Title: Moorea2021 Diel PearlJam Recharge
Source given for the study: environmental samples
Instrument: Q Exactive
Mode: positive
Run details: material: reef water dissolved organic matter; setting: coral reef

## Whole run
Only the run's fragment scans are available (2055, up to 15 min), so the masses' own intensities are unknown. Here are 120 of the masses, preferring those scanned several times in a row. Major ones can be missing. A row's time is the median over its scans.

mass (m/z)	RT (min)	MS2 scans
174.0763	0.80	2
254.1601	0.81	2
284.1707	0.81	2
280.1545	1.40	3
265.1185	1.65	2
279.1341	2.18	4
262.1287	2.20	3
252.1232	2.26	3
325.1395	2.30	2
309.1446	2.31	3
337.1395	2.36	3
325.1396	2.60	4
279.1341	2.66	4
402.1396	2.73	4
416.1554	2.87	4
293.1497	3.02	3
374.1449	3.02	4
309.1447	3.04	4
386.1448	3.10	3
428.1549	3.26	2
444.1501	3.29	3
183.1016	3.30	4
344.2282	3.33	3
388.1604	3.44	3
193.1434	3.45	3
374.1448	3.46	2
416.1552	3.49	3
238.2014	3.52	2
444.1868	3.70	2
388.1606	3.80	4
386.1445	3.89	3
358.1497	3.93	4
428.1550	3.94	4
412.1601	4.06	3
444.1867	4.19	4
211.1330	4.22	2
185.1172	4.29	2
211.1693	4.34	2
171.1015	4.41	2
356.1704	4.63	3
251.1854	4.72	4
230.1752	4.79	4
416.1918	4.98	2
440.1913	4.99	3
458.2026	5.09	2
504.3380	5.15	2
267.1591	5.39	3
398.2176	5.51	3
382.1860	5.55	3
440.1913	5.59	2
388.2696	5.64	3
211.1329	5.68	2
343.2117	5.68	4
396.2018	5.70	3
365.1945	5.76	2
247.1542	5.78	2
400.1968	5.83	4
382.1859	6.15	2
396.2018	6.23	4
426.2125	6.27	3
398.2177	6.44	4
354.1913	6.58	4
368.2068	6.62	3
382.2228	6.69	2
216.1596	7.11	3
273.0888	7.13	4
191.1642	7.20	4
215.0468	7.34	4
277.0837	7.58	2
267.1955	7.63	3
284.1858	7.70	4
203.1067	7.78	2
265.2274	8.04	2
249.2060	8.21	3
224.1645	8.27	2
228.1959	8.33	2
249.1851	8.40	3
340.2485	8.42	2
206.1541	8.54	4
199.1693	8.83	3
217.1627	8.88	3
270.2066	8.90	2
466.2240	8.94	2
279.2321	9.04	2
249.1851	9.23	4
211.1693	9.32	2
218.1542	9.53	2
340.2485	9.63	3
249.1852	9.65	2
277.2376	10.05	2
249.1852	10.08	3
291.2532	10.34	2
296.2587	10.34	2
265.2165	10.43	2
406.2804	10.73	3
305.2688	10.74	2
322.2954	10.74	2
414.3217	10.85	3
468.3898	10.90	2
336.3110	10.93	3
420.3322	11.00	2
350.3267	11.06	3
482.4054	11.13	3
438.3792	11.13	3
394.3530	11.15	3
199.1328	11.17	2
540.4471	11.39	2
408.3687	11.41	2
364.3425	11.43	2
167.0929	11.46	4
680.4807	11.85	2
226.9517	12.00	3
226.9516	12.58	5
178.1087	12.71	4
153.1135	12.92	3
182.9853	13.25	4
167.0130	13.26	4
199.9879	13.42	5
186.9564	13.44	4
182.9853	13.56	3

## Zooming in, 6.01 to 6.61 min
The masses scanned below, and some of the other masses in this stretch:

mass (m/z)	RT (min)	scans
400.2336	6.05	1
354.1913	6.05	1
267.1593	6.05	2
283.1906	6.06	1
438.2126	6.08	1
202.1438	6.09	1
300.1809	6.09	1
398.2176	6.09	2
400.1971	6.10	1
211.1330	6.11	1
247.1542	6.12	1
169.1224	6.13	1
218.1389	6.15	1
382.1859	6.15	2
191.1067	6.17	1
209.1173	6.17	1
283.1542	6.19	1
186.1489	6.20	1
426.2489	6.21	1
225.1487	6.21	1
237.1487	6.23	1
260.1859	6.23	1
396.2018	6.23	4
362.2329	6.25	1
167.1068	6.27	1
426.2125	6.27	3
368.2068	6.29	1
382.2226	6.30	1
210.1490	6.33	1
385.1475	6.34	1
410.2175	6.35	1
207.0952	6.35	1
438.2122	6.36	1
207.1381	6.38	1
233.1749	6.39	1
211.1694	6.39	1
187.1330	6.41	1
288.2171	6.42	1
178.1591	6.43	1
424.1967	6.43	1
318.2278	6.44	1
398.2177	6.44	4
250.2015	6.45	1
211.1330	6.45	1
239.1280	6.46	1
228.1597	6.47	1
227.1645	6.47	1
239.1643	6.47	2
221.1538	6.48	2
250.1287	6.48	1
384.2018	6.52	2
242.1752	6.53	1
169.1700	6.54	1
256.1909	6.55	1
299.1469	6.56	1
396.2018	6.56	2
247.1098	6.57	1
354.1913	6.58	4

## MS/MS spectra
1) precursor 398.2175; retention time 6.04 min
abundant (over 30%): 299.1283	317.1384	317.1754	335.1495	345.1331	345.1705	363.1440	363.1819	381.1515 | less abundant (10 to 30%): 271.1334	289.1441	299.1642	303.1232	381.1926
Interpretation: Assigned product ions: 363.1819 C20H27O6+, 345.1705 C20H25O5+, 335.1495 C18H23O6+, 317.1384 C18H21O5+. Likely formula C20H28O7 ([M+NH4]+, ion C20H32NO7+). Estimated probability 0.96.

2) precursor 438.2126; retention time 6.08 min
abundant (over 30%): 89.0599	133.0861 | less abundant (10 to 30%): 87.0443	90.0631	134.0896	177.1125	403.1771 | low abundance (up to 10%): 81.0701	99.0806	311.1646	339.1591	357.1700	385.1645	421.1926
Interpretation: Assigned ions: 133.0861 C6H13O3+, 89.0599 C4H9O2+, 87.0443 C4H7O2+. Likely formula C22H28O8 ([M+NH4]+, ion C22H32NO8+). Estimated probability 0.77.

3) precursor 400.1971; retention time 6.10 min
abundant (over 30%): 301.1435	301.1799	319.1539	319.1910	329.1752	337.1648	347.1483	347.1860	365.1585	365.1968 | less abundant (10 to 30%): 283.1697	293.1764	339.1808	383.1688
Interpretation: Assigned ions: 347.1483 C19H23O6+, 337.1648 C18H25O6+, 319.1539 C18H23O5+, 301.1435 C18H21O4+. Likely formula C19H26O8 ([M+NH4]+, ion C19H30NO8+). Estimated probability 0.96.

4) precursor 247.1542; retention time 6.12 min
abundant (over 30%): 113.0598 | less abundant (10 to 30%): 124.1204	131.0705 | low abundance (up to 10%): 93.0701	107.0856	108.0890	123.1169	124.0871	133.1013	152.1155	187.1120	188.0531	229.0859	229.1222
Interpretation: Assigned ions: 131.0705 C6H11O3+, 113.0598 C6H9O2+. Likely formula C12H22O5 ([M+H]+, ion C12H23O5+). Estimated probability 0.81.

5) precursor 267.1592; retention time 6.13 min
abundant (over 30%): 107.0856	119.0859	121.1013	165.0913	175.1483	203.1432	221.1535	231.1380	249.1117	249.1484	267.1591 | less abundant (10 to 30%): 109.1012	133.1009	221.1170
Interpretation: Fragment formulas: 249.1484 C15H21O3+, 231.1380 C15H19O2+, 221.1535 C14H21O2+, 203.1432 C14H19O+, 165.0913 C10H13O2+, 107.0856 C8H11+. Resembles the [M+H]+ spectrum of parthenolide (C=C1C(=O)OC2C1CCC(C)=CCCC1(C)OC21, m/z 249.1485); the precursor differs by +H2O. Ion formula C15H23O4+. Treat the relationship as a lead only.

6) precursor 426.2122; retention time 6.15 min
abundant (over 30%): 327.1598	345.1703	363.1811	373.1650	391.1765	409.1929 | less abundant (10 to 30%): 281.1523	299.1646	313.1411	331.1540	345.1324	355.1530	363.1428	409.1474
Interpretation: Assigned product ions: 391.1765 C21H27O7+, 373.1650 C21H25O6+, 345.1703 C20H25O5+, 327.1598 C20H23O4+. Likely formula C21H28O8 ([M+NH4]+, ion C21H32NO8+). Estimated probability 0.96.

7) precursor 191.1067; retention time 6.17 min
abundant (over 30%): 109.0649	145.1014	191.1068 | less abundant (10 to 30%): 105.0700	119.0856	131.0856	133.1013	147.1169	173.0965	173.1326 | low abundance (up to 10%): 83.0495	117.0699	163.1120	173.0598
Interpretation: Fragment formulas: 145.1014 C11H13+, 109.0649 C7H9O+, 105.0700 C8H9+. Ion formula C12H15O2+; adduct and structure open. Estimated probability 1.00.

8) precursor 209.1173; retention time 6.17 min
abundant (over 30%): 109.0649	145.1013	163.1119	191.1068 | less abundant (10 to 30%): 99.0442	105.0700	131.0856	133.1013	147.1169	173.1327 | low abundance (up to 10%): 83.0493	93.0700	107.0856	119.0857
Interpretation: Fragment formulas: 191.1068 C12H15O2+, 163.1119 C11H15O+, 145.1013 C11H13+, 133.1013 C10H13+, 109.0649 C7H9O+, 105.0700 C8H9+. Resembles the [M+H]+ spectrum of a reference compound (CC(C(=O)O)=C1CCC2(C)CCC(=O)C(C)C2C1=O, m/z 265.1434); the precursor differs by -C3H4O. Ion C12H17O3+, neutral C12H16O3. The formula is firmer than the structure.

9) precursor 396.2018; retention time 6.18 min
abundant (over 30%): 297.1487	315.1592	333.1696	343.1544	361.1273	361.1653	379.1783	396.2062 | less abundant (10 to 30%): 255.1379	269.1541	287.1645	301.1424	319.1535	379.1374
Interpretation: Peaks explained: 361.1653 C20H25O6+, 343.1544 C20H23O5+, 333.1696 C19H25O5+, 315.1592 C19H23O4+, 297.1487 C19H21O3+, 269.1541 C18H21O2+. Likely formula C20H26O7 ([M+NH4]+, ion C20H30NO7+). Estimated probability 0.97.

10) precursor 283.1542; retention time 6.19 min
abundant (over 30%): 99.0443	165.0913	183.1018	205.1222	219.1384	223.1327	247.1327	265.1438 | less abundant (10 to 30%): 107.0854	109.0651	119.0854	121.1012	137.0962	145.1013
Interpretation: Ion formula C15H23O5+; adduct and structure open. Estimated probability 1.00.

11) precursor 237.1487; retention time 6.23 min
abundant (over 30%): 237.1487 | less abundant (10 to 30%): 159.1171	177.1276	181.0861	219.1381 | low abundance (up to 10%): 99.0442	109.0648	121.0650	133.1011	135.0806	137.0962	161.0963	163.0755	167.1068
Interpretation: Ion formula C14H21O3+; adduct and structure open. Estimated probability 1.00.

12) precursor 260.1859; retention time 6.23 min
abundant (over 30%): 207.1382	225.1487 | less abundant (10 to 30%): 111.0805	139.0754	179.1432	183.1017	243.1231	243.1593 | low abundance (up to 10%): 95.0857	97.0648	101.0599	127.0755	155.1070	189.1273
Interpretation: Peaks explained: 225.1487 C13H21O3+, 207.1382 C13H19O2+. Ion formula C13H26NO4+; adduct and structure open. Estimated probability 1.00.

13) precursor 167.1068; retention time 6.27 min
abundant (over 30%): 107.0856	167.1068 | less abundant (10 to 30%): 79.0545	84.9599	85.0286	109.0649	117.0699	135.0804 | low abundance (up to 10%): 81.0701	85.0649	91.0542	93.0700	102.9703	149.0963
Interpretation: Peaks explained: 135.0804 C9H11O+, 107.0856 C8H11+, 85.0286 C4H5O2+. Ion formula C10H15O2+; adduct and structure open. Estimated probability 1.00.

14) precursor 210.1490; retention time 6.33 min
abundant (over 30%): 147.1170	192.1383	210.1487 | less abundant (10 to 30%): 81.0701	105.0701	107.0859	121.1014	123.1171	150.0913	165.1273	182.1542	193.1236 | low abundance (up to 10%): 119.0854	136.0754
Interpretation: Fragment formulas: 192.1383 C12H18NO+, 147.1170 C11H15+. Ion formula C12H20NO2+; adduct and structure open. Estimated probability 1.00.

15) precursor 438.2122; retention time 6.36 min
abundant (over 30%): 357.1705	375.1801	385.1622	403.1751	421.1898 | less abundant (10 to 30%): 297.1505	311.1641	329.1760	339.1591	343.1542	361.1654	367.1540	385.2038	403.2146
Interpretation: Assigned ions: 403.1751 C22H27O7+, 375.1801 C21H27O6+, 357.1705 C21H25O5+, 339.1591 C21H23O4+. Likely formula C22H28O8 ([M+NH4]+, ion C22H32NO8+). Estimated probability 0.95.

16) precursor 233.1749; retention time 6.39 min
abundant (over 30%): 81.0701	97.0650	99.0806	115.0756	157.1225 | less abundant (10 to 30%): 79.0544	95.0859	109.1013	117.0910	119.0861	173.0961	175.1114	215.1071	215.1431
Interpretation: Fragments: 157.1225 C9H17O2+, 115.0756 C6H11O2+, 81.0701 C6H9+. Ion formula C12H25O4+; adduct and structure open. Estimated probability 0.99.

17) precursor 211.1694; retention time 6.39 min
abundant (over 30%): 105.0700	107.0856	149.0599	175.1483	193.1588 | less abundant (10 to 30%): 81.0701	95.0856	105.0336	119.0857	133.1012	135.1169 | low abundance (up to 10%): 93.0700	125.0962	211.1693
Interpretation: Assigned ions: 175.1483 C13H19+, 107.0856 C8H11+, 105.0700 C8H9+. Likely formula C13H22O2 ([M+H]+, ion C13H23O2+). Estimated probability 0.92.

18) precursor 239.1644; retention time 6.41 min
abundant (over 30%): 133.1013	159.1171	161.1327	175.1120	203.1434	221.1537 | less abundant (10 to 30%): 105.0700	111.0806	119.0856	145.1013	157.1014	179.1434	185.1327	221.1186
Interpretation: Peaks explained: 221.1537 C14H21O2+, 203.1434 C14H19O+, 175.1120 C12H15O+, 161.1327 C12H17+, 159.1171 C12H15+, 133.1013 C10H13+. Likely formula C14H22O3 ([M+H]+, ion C14H23O3+). Estimated probability 0.73.

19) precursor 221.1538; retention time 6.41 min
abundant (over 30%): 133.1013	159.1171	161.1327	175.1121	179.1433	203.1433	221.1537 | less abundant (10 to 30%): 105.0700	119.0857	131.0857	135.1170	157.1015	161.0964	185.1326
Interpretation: Fragments: 203.1433 C14H19O+, 161.1327 C12H17+, 159.1171 C12H15+. Ion formula C14H21O2+; adduct and structure open. Estimated probability 0.99.

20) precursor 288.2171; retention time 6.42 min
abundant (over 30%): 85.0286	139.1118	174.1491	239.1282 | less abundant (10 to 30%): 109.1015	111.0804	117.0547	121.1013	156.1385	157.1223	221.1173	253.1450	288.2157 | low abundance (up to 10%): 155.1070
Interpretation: Assigned product ions: 174.1491 C9H20NO2+, 139.1118 C9H15O+, 117.0547 C5H9O3+, 85.0286 C4H5O2+. Ion formula C15H30NO4+; adduct and structure open. Estimated probability 0.99.

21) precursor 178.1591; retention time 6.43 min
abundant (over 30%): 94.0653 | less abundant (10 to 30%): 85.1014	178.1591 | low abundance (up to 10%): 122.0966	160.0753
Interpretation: Likely formula C12H19N ([M+H]+, ion C12H20N+). Estimated probability 0.98. Likely class: Organonitrogen compounds.

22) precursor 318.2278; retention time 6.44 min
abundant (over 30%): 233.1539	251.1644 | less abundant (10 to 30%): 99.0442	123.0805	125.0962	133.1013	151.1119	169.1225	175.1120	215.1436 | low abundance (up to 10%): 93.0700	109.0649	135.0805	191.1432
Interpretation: Likely formula C16H28O5 ([M+NH4]+, ion C16H32NO5+). Estimated probability 0.91.

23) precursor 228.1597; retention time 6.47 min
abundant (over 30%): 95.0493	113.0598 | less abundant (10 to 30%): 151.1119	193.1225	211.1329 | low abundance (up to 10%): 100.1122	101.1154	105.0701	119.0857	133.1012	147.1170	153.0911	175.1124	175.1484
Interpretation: Fragments: 193.1225 C12H17O2+, 151.1119 C10H15O+, 113.0598 C6H9O2+, 95.0493 C6H7O+. Ion formula C12H22NO3+; adduct and structure open. Estimated probability 1.00.

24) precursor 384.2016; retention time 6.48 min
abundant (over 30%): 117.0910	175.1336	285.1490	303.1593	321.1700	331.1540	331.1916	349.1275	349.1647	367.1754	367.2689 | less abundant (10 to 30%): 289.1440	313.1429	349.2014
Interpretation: Assigned ions: 349.1647 C19H25O6+, 331.1540 C19H23O5+, 117.0910 C6H13O2+. Likely formula C19H26O7 ([M+NH4]+, ion C19H30NO7+). Estimated probability 0.96.

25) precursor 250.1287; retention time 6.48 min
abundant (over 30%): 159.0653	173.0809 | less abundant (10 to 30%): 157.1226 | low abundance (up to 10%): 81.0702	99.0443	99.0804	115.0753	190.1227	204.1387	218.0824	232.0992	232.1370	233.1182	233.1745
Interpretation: Fragment formulas: 173.0809 C8H13O4+, 159.0653 C7H11O4+. Likely formula C10H16O6 ([M+NH4]+, ion C10H20NO6+). Estimated probability 0.98.
Chance of each structure for C10H16O6 [M+NH4]+:
  0.08 1,3-diacetyloxypropan-2-yl propanoate, CCC(=O)OC(COC(C)=O)COC(C)=O
  0.07 Glycerol 1-propanoate diacetate, CCC(=O)OCC(COC(C)=O)OC(C)=O
  0.85 something else

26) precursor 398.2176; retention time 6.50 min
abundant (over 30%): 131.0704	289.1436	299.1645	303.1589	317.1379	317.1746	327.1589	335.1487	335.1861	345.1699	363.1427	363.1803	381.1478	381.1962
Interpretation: Likely formula C20H28O7 ([M+NH4]+, ion C20H32NO7+). Estimated probability 0.97.

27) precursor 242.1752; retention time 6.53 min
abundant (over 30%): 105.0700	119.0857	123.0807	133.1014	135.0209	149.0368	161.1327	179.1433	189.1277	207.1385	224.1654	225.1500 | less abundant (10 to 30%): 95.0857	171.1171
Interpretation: Fragments: 207.1385 C13H19O2+, 161.1327 C12H17+. Ion formula C13H24NO3+; adduct and structure open. Estimated probability 0.99.

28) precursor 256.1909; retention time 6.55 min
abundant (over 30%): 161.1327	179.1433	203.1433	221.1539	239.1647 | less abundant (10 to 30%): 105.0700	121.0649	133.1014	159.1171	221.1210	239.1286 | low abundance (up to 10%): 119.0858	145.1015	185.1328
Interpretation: Comes out with scan 18, and together they fit one molecule, C14H22O3, as [M+H]+ there and [M+NH4]+ here. That would make the ion C14H26NO3+.

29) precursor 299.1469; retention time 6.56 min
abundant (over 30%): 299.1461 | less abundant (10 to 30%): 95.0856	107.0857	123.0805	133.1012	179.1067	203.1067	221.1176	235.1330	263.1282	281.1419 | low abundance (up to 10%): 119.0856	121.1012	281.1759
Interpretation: Likely formula C13H24O6 ([M+Na]+, ion C13H24NaO6+). Another ion of the same compound would help confirm this. Estimated probability 0.92.

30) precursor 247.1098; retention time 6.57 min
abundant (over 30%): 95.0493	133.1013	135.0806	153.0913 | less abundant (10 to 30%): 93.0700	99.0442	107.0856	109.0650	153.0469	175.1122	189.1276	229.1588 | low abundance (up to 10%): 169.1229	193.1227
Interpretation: Fragments: 135.0806 C9H11O+, 95.0493 C6H7O+. Likely formula C13H14N2O3 ([M+H]+, ion C13H15N2O3+). Estimated probability 0.82.

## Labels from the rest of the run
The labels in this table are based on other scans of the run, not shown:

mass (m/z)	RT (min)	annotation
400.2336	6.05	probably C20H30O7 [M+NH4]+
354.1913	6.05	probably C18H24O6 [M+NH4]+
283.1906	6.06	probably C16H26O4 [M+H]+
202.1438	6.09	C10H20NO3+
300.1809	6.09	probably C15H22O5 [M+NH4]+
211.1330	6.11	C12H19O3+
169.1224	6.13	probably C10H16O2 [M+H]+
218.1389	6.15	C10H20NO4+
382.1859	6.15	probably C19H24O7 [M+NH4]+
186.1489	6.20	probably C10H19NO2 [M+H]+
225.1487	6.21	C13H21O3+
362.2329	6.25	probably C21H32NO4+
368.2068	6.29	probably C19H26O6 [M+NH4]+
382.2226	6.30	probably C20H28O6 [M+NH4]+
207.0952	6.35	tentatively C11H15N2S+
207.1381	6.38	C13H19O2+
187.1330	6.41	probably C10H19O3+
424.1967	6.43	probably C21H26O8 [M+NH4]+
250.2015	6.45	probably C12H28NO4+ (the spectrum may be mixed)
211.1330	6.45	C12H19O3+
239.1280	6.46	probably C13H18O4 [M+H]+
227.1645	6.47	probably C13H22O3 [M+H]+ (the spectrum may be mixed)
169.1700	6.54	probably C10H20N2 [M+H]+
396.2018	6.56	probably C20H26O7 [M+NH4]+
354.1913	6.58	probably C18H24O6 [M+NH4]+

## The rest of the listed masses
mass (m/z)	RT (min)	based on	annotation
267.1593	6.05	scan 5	C15H23O4+
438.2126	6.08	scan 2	probably C22H28O8 [M+NH4]+
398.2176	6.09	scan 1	probably C20H28O7 [M+NH4]+
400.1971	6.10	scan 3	probably C19H26O8 [M+NH4]+
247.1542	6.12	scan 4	probably C12H22O5 [M+H]+
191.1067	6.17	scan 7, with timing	probably [M+H-H2O]+ of the molecule that gives 209.1173 (C12H16O3)
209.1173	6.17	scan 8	probably C12H16O3 [M+H]+
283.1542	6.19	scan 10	C15H23O5+
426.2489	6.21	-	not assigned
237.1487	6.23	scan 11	C14H21O3+
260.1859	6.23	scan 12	C13H26NO4+
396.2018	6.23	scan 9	probably C20H26O7 [M+NH4]+
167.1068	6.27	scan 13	C10H15O2+
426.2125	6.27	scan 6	probably C21H28O8 [M+NH4]+
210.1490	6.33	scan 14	C12H20NO2+
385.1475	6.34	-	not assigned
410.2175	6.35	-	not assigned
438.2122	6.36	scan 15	probably C22H28O8 [M+NH4]+
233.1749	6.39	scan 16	C12H25O4+
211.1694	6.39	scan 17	probably C13H22O2 [M+H]+
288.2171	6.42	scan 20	C15H30NO4+
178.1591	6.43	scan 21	probably C12H19N [M+H]+
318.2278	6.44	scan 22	probably C16H28O5 [M+NH4]+
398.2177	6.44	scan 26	probably C20H28O7 [M+NH4]+
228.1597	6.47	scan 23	C12H22NO3+
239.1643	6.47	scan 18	probably C14H22O3 [M+H]+
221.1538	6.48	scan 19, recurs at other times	C14H21O2+ (perhaps background, or a peak's tail)
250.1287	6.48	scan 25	probably C10H16O6 [M+NH4]+
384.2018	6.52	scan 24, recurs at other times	probably C19H26O7 [M+NH4]+ (perhaps background, or a peak's tail)
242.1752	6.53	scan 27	C13H24NO3+
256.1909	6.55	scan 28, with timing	probably [M+NH4]+ of the molecule that gives 239.1643 (C14H22O3)
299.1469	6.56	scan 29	probably C13H24O6 [M+Na]+
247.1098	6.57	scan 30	probably C13H14N2O3 [M+H]+

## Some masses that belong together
- At 6.17 min, 2 masses probably come from one molecule, C12H16O3: 209.1173 [M+H]+ and 191.1067 [M+H-H2O]+.
- At 6.47 min, 2 masses probably come from one molecule, C14H22O3: 239.1643 [M+H]+ and 256.1909 [M+NH4]+.